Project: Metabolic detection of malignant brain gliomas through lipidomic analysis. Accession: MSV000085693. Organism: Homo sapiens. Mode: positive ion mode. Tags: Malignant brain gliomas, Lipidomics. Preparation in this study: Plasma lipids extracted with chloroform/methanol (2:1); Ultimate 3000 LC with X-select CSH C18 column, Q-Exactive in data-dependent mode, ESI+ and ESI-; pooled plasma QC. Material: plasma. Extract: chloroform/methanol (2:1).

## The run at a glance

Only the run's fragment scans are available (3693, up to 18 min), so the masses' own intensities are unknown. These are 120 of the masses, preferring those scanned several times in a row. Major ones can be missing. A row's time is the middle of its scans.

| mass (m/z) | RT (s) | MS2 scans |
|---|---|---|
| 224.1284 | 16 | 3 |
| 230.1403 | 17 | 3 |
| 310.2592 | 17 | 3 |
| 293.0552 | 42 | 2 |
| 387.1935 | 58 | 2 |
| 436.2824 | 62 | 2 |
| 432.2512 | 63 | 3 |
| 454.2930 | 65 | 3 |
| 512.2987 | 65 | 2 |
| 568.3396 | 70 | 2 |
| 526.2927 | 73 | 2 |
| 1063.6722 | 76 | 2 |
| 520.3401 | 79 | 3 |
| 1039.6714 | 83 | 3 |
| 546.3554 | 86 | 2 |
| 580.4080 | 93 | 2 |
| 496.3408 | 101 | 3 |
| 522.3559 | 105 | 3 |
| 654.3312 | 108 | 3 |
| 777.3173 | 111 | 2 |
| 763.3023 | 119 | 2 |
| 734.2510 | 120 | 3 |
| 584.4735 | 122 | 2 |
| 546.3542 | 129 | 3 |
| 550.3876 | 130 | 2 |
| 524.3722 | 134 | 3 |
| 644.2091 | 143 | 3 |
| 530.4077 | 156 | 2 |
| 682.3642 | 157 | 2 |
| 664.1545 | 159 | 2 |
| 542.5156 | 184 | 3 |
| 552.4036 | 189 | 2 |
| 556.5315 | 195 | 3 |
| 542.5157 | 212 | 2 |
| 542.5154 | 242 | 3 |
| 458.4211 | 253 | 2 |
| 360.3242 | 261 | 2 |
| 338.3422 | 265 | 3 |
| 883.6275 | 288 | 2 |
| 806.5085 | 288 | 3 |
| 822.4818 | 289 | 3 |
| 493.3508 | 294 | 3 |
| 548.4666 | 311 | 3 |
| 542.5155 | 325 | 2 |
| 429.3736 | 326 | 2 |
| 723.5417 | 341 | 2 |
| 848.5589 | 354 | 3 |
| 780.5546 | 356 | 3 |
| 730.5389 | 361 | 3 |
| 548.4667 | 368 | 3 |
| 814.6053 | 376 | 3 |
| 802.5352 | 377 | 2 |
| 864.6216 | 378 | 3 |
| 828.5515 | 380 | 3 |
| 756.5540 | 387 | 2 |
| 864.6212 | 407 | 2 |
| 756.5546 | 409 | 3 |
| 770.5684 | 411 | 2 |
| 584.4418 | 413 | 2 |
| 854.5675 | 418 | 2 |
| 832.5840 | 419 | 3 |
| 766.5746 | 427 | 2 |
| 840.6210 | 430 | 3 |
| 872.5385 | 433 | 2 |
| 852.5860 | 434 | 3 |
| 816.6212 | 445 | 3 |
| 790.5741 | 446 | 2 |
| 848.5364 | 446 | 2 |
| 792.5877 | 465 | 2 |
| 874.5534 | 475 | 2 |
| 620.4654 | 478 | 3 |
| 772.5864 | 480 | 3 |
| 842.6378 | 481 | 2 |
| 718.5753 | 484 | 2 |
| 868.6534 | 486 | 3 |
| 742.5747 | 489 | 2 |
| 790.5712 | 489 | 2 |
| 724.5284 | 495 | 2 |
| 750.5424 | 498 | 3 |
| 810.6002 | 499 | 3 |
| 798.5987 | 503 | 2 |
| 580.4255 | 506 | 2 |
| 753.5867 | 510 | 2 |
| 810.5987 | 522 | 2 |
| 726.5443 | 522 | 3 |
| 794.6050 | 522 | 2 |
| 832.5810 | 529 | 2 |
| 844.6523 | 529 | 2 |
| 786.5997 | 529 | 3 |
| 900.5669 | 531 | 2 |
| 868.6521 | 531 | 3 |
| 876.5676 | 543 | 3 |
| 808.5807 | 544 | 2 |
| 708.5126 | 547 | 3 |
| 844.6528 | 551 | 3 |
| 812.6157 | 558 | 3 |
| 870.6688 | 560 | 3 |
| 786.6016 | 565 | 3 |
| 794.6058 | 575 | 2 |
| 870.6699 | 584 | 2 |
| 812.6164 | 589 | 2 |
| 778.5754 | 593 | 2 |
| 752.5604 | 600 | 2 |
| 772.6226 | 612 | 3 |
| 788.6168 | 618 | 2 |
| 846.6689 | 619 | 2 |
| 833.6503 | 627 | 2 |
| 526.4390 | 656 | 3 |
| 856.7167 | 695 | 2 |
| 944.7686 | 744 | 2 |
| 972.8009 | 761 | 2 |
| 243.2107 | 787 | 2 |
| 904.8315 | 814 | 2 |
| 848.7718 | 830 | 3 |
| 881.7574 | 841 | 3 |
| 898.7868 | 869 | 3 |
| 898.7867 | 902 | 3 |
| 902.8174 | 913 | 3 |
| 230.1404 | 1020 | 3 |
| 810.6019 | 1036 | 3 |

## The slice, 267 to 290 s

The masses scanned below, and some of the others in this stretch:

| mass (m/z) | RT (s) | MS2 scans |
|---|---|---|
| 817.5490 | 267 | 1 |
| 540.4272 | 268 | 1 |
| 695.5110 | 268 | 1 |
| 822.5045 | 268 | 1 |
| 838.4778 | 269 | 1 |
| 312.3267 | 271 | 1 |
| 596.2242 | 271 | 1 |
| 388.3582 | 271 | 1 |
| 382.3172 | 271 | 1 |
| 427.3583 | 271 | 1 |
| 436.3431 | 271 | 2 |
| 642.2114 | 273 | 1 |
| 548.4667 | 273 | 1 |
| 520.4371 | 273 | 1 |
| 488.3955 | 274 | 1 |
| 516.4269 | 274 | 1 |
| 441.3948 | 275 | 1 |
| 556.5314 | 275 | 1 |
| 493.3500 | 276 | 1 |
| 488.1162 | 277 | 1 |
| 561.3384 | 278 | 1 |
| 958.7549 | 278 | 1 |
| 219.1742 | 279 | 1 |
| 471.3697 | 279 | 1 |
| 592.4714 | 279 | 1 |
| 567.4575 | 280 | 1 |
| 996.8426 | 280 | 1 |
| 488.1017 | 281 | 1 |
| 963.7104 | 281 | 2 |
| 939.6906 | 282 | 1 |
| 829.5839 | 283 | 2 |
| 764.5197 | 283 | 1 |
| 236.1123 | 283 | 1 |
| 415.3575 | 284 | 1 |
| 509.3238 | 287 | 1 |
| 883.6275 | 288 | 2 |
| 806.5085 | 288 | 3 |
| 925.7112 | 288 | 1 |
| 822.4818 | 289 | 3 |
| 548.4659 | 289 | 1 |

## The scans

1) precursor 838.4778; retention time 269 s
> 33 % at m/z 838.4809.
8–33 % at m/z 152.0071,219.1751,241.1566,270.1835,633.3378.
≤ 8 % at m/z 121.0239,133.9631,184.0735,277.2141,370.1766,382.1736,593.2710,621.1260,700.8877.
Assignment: Ion formula probably C48H69KN3O7+. Another ion of the same compound would help confirm this. Confidence 0.56.
Peak assignments: 219.1751 C15H23O+; 277.2141 C13H29N2O4+; 593.2710 C36H42KO5+; 633.3378 C40H50KO4+; 838.4809 C48H69KN3O7+ (precursor)

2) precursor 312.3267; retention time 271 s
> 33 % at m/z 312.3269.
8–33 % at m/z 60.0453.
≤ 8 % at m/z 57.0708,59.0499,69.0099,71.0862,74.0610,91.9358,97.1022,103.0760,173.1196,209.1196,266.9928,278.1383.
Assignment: Tentatively N-octadecylacetamide, CCCCCCCCCCCCCCCCCCNC(C)=O or a related isomer (C20H41NO, [M+H]+). Confidence 0.67.
Peak assignments: 57.0708 C4H9+; 59.0499 C3H7O+; 60.0453 C2H6NO+; 71.0862 C5H11+; 74.0610 C3H8NO+; 97.1022 C7H13+; 312.3269 C20H42NO+ (precursor)

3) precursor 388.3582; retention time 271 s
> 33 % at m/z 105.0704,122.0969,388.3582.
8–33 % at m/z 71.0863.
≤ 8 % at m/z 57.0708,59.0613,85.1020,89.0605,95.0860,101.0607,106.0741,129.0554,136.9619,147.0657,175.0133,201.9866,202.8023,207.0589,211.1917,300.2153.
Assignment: Tentatively N-(2-phenylethyl)octadecanamide, CCCCCCCCCCCCCCCCCC(=O)NCCc1ccccc1 or a related isomer (C26H45NO, [M+H]+). This structure is predicted, not taken from a compound database. Confidence 0.67. Likely class: Fatty Acyls.
Peak assignments: 57.0708 C4H9+; 71.0863 C5H11+; 105.0704 C8H9+; 122.0969 C8H12N+; 388.3582 C26H46NO+ (precursor)

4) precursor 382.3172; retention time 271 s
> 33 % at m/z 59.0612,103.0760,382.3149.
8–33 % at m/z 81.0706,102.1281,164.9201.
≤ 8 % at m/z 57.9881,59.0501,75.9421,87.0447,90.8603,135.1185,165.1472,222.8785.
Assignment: Small ions: 103.0760 C5H11O2+, 102.1281 C6H16N+, 87.0447 C4H7O2+, 81.0706 C6H9+, 59.0612 C2H7N2+, 59.0501 C3H7O+. Formula candidates: C20H40N5O2+ 0.16.

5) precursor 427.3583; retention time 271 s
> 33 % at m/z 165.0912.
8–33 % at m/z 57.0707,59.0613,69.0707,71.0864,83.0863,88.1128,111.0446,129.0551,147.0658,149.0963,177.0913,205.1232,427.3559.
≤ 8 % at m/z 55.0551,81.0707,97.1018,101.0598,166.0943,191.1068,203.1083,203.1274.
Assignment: Ion C29H47O2+, likely [M+H]+ of C29H46O2; structure open. Confidence 0.82. Likely class: Prenol lipids.
Candidates for C29H46O2 [M+H]+, with the chance of each: CC(C)=CCCC(C)=CCCC(C)CCCC1(C)CCc2c(C)c(O)c(C)c(C)c2O1: 0.49; other: 0.51
Peak assignments: 57.0707 C4H9+; 69.0707 C5H9+; 71.0864 C5H11+; 81.0707 C6H9+; 83.0863 C6H11+; 97.1018 C7H13+; 111.0446 C6H7O2+; 149.0963 C10H13O+; 165.0912 C10H13O2+; 177.0913 C11H13O2+; 191.1068 C12H15O2+; 205.1232 C13H17O2+; 427.3559 C29H47O2+ (precursor)

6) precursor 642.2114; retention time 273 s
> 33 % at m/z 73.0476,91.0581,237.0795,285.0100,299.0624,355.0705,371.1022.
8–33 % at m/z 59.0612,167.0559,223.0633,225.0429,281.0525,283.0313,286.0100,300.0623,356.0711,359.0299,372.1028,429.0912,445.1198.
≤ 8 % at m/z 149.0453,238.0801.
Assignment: Likely siloxane background ion. Confidence 0.95.

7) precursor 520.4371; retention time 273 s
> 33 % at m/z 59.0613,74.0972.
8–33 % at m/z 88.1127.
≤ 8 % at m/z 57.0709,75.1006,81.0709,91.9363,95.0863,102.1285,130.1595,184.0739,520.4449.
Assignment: Small ions: 88.1127 C5H14N+, 74.0972 C4H12N+, 59.0613 C2H7N2+.

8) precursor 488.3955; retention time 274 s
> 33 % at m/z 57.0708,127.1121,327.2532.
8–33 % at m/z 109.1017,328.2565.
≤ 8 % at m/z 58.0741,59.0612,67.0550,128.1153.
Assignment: Ion formula probably C27H54NO6+.
Peak assignments: 57.0708 C4H9+; 67.0550 C5H7+; 109.1017 C8H13+; 127.1121 C8H15O+; 327.2532 C19H35O4+ (C8H19NO2 lost)

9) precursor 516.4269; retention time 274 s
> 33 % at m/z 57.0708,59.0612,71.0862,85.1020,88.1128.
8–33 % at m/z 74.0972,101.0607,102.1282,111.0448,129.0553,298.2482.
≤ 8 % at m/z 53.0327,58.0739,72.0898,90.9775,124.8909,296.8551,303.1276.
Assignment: Ion formula C29H58NO6+; adduct and structure open. Confidence 0.97. Likely class: Glycerolipids. A better scan would help confirm this.
Peak assignments: 57.0708 C4H9+; 71.0862 C5H11+; 85.1020 C6H13+; 101.0607 C5H9O2+; 111.0448 C6H7O2+; 129.0553 C6H9O3+

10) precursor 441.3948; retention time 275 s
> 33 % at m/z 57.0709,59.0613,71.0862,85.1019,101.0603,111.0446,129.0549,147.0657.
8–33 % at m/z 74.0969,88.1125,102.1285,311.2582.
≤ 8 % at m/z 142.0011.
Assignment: Ion C27H53O4+, likely [M+H]+ of C27H52O4; structure open. Confidence 0.90. Likely class: Fatty Acyls.
Candidates for C27H52O4 [M+H]+, with the chance of each: CCCCCCCCCCCCCOC(=O)CCCCC(=O)OCCCCCCCC (in silico): 0.14; other: 0.86
Peak assignments: 57.0709 C4H9+; 71.0862 C5H11+; 85.1019 C6H13+; 101.0603 C5H9O2+; 111.0446 C6H7O2+; 129.0549 C6H9O3+; 147.0657 C6H11O4+; 311.2582 C19H35O3+ (C8H18O lost)

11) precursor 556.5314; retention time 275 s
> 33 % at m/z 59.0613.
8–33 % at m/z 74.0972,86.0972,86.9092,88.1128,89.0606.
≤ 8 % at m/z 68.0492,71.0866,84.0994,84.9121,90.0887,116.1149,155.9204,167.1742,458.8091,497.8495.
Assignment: Ion formula probably C34H70NO4+. A better scan would help confirm this. Much of the strong signal is not assigned to this ion.

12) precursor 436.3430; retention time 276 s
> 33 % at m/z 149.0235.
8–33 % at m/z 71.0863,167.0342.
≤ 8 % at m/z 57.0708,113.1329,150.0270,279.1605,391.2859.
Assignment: Ion C26H46NO4+, likely [M+NH4]+ of C26H42O4; structure open. Confidence 0.93. Likely class: Benzene and substituted derivatives.
Candidates for C26H42O4 [M+NH4]+, with the chance of each: Dinonyl phthalate, CCCCCCCCCOC(=O)c1ccccc1C(=O)OCCCCCCCCC: 0.11; Octyl decyl phthalate, CCCCCCCCCCOC(=O)c1ccccc1C(=O)OCCCCCCCC: 0.05; 1-O-heptyl 2-O-undecyl benzene-1,2-dicarboxylate, CCCCCCCCCCCOC(=O)c1ccccc1C(=O)OCCCCCCC: 0.04; bis(2-ethylheptyl) benzene-1,2-dicarboxylate, CCCCCC(CC)COC(=O)c1ccccc1C(=O)OCC(CC)CCCCC: 0.03; other: 0.77
Peak assignments: 57.0708 C4H9+; 71.0863 C5H11+; 149.0235 C8H5O3+; 167.0342 C8H7O4+

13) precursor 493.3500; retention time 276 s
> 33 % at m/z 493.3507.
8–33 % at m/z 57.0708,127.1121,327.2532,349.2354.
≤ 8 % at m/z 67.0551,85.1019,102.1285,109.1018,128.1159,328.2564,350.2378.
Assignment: Ion formula probably C27H50NaO6+.
Peak assignments: 57.0708 C4H9+; 67.0551 C5H7+; 109.1018 C8H13+; 127.1121 C8H15O+; 349.2354 C19H34NaO4+ (C8H16O2 lost); 493.3507 C27H50NaO6+ (precursor)

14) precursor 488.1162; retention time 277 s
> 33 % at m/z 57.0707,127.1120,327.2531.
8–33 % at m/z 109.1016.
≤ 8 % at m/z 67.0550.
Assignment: Small ions: 109.1016 C8H13+, 67.0550 C5H7+, 57.0707 C4H9+.

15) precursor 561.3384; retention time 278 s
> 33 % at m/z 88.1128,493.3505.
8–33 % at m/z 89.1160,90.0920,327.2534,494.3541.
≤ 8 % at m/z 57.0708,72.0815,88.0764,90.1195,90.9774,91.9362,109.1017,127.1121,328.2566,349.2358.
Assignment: Formula candidates: C27H49N2O10+ 0.51. Under C27H49N2O10+: assigned product ions: 349.2358 C16H33N2O6+, 327.2534 C19H35O4+, 127.1121 C8H15O+, 90.0920 C4H12NO+, 88.1128 C5H14N+, 72.0815 C4H10N+, 57.0708 C4H9+.

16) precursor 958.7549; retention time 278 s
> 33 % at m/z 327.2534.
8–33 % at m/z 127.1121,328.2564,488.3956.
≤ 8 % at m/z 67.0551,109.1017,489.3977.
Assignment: Ion formula probably C54H104NO12+.
Peak assignments: 109.1017 C8H13+; 127.1121 C8H15O+; 327.2534 C19H35O4+; 488.3956 C27H54NO6+

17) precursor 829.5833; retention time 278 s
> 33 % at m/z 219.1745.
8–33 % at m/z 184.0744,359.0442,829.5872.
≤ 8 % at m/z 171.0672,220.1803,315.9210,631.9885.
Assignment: Ion formula probably C45H83NO10P+. What was isolated is the M+1 isotope of that ion. Confidence 0.52.

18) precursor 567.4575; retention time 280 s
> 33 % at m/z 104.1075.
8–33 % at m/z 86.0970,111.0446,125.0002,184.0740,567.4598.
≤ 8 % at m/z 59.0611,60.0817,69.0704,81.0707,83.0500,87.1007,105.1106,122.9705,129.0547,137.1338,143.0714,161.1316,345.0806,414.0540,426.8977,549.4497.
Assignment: Ion formula probably C30H65NO6P+. What was isolated is the M+1 isotope of that ion. Confidence 0.80.

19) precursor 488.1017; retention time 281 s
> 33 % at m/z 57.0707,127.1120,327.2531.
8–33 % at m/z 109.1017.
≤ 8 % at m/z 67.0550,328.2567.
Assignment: Small ions: 109.1017 C8H13+, 67.0550 C5H7+, 57.0707 C4H9+.

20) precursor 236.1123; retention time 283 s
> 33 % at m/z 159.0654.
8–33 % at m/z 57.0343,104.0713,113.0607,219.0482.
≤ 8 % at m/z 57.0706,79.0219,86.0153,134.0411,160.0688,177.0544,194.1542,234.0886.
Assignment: Likely triacetin, CC(=O)OCC(COC(C)=O)OC(C)=O or a close isomer (C9H14O6, [M+NH4]+). Confidence 0.84.
Candidates for C9H14O6 [M+NH4]+, with the chance of each: triacetin, CC(=O)OCC(COC(C)=O)OC(C)=O: 0.42; 1,1-diacetyloxypropan-2-yl acetate, CC(=O)OC(C)C(OC(C)=O)OC(C)=O: 0.04; other: 0.54
Peak assignments: 57.0343 C3H5O+ (C6H13NO5 lost); 113.0607 C6H9O2+ (C3H9NO4 lost); 159.0654 C7H11O4+ (C2H7NO2 lost)

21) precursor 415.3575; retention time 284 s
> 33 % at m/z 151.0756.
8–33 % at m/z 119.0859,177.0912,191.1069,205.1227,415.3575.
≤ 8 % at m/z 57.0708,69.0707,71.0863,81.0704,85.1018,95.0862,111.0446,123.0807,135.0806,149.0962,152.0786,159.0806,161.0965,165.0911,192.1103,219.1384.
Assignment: Ion formula probably C28H47O2+. Confidence 0.87. Likely class: Prenol lipids.
Candidates for C28H46O2 [M+H]+, with the chance of each: CC(C)=CCCC(C)CCCC(C)CCCC1(C)CCc2cc(O)c(C)c(C)c2O1: 0.28; CC(C)=CCCC(C)CCCC(C)CCCC1(C)CCc2c(C)c(O)cc(C)c2O1: 0.13; other: 0.59
Peak assignments: 57.0708 C4H9+; 71.0863 C5H11+; 95.0862 C7H11+; 119.0859 C9H11+; 135.0806 C9H11O+; 151.0756 C9H11O2+; 165.0911 C10H13O2+; 177.0912 C11H13O2+; 191.1069 C12H15O2+; 205.1227 C13H17O2+; 415.3575 C28H47O2+ (precursor)

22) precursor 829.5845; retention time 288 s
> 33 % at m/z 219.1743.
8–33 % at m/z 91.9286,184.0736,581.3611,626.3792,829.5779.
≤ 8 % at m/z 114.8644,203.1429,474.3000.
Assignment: Ion formula probably C45H83NO10P+. What was isolated is the M+1 isotope of that ion. Confidence 0.57.

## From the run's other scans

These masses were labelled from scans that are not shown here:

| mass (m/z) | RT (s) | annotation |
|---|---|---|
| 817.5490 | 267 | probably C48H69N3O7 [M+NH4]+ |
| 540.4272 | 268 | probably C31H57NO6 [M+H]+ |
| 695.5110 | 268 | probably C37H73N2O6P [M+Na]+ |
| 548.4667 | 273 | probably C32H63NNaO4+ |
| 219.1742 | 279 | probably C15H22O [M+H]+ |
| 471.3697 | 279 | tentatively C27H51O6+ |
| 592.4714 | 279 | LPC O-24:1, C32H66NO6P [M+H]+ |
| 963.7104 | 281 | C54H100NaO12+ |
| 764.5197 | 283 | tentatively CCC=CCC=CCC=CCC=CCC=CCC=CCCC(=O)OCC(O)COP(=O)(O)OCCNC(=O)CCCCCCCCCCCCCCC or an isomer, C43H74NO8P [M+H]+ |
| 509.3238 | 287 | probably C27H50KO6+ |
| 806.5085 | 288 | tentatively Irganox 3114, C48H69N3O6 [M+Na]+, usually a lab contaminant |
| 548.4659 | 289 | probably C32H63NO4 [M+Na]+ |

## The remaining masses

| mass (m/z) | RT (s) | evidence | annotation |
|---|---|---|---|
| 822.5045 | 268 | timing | probably [M+Na]+ of the molecule that gives 817.5490 (C48H69N3O7) |
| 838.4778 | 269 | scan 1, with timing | probably [M+K]+ of the molecule that gives 817.5490 (C48H69N3O7) |
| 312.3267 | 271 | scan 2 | tentatively N-octadecylacetamide or an isomer, C20H41NO [M+H]+ |
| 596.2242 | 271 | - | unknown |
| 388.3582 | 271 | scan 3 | tentatively N-(2-phenylethyl)octadecanamide or an isomer, C26H45NO [M+H]+ |
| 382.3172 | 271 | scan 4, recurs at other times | unknown (perhaps background, or a peak's tail) |
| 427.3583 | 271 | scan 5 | probably C29H46O2 [M+H]+ |
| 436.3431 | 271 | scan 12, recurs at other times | probably C26H42O4 [M+NH4]+ (perhaps background, or a peak's tail) |
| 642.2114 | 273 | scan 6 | probably a siloxane background ion |
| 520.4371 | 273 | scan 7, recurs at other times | unknown (perhaps background, or a peak's tail) |
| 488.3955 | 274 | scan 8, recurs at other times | tentatively C27H54NO6+ (perhaps background, or a peak's tail) |
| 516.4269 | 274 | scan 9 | probably C29H58NO6+ |
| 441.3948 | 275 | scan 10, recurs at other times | probably C27H52O4 [M+H]+ (perhaps background, or a peak's tail) |
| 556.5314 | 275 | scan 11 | tentatively C34H70NO4+ (the spectrum may be mixed) |
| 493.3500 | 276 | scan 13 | tentatively C27H50NaO6+ |
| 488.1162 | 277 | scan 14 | unknown |
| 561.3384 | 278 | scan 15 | unknown |
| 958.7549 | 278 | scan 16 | tentatively C54H104NO12+ |
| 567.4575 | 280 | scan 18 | perhaps an isotope peak of C30H65NO6P+ |
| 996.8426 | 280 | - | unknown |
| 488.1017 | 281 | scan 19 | unknown |
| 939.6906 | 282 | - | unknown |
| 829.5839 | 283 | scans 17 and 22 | perhaps an isotope peak of C45H83NO10P+ |
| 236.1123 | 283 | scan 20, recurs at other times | likely triacetin or an isomer, C9H14O6 [M+NH4]+ (perhaps background, or a peak's tail) |
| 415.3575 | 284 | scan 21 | tentatively C28H47O2+ |
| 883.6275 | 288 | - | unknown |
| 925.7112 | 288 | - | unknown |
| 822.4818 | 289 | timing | probably [M+K]+ of the molecule that gives 806.5085 (tentatively Irganox 3114), usually a lab contaminant |

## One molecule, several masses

- At 267 s, 3 masses probably come from one molecule, C48H69N3O7: 817.5490 [M+NH4]+, 822.5045 [M+Na]+ and 838.4778 [M+K]+.
- At 288 s, 2 masses probably come from one molecule, tentatively Irganox 3114 (C48H69N3O6), usually a lab contaminant: 806.5085 [M+Na]+ and 822.4818 [M+K]+.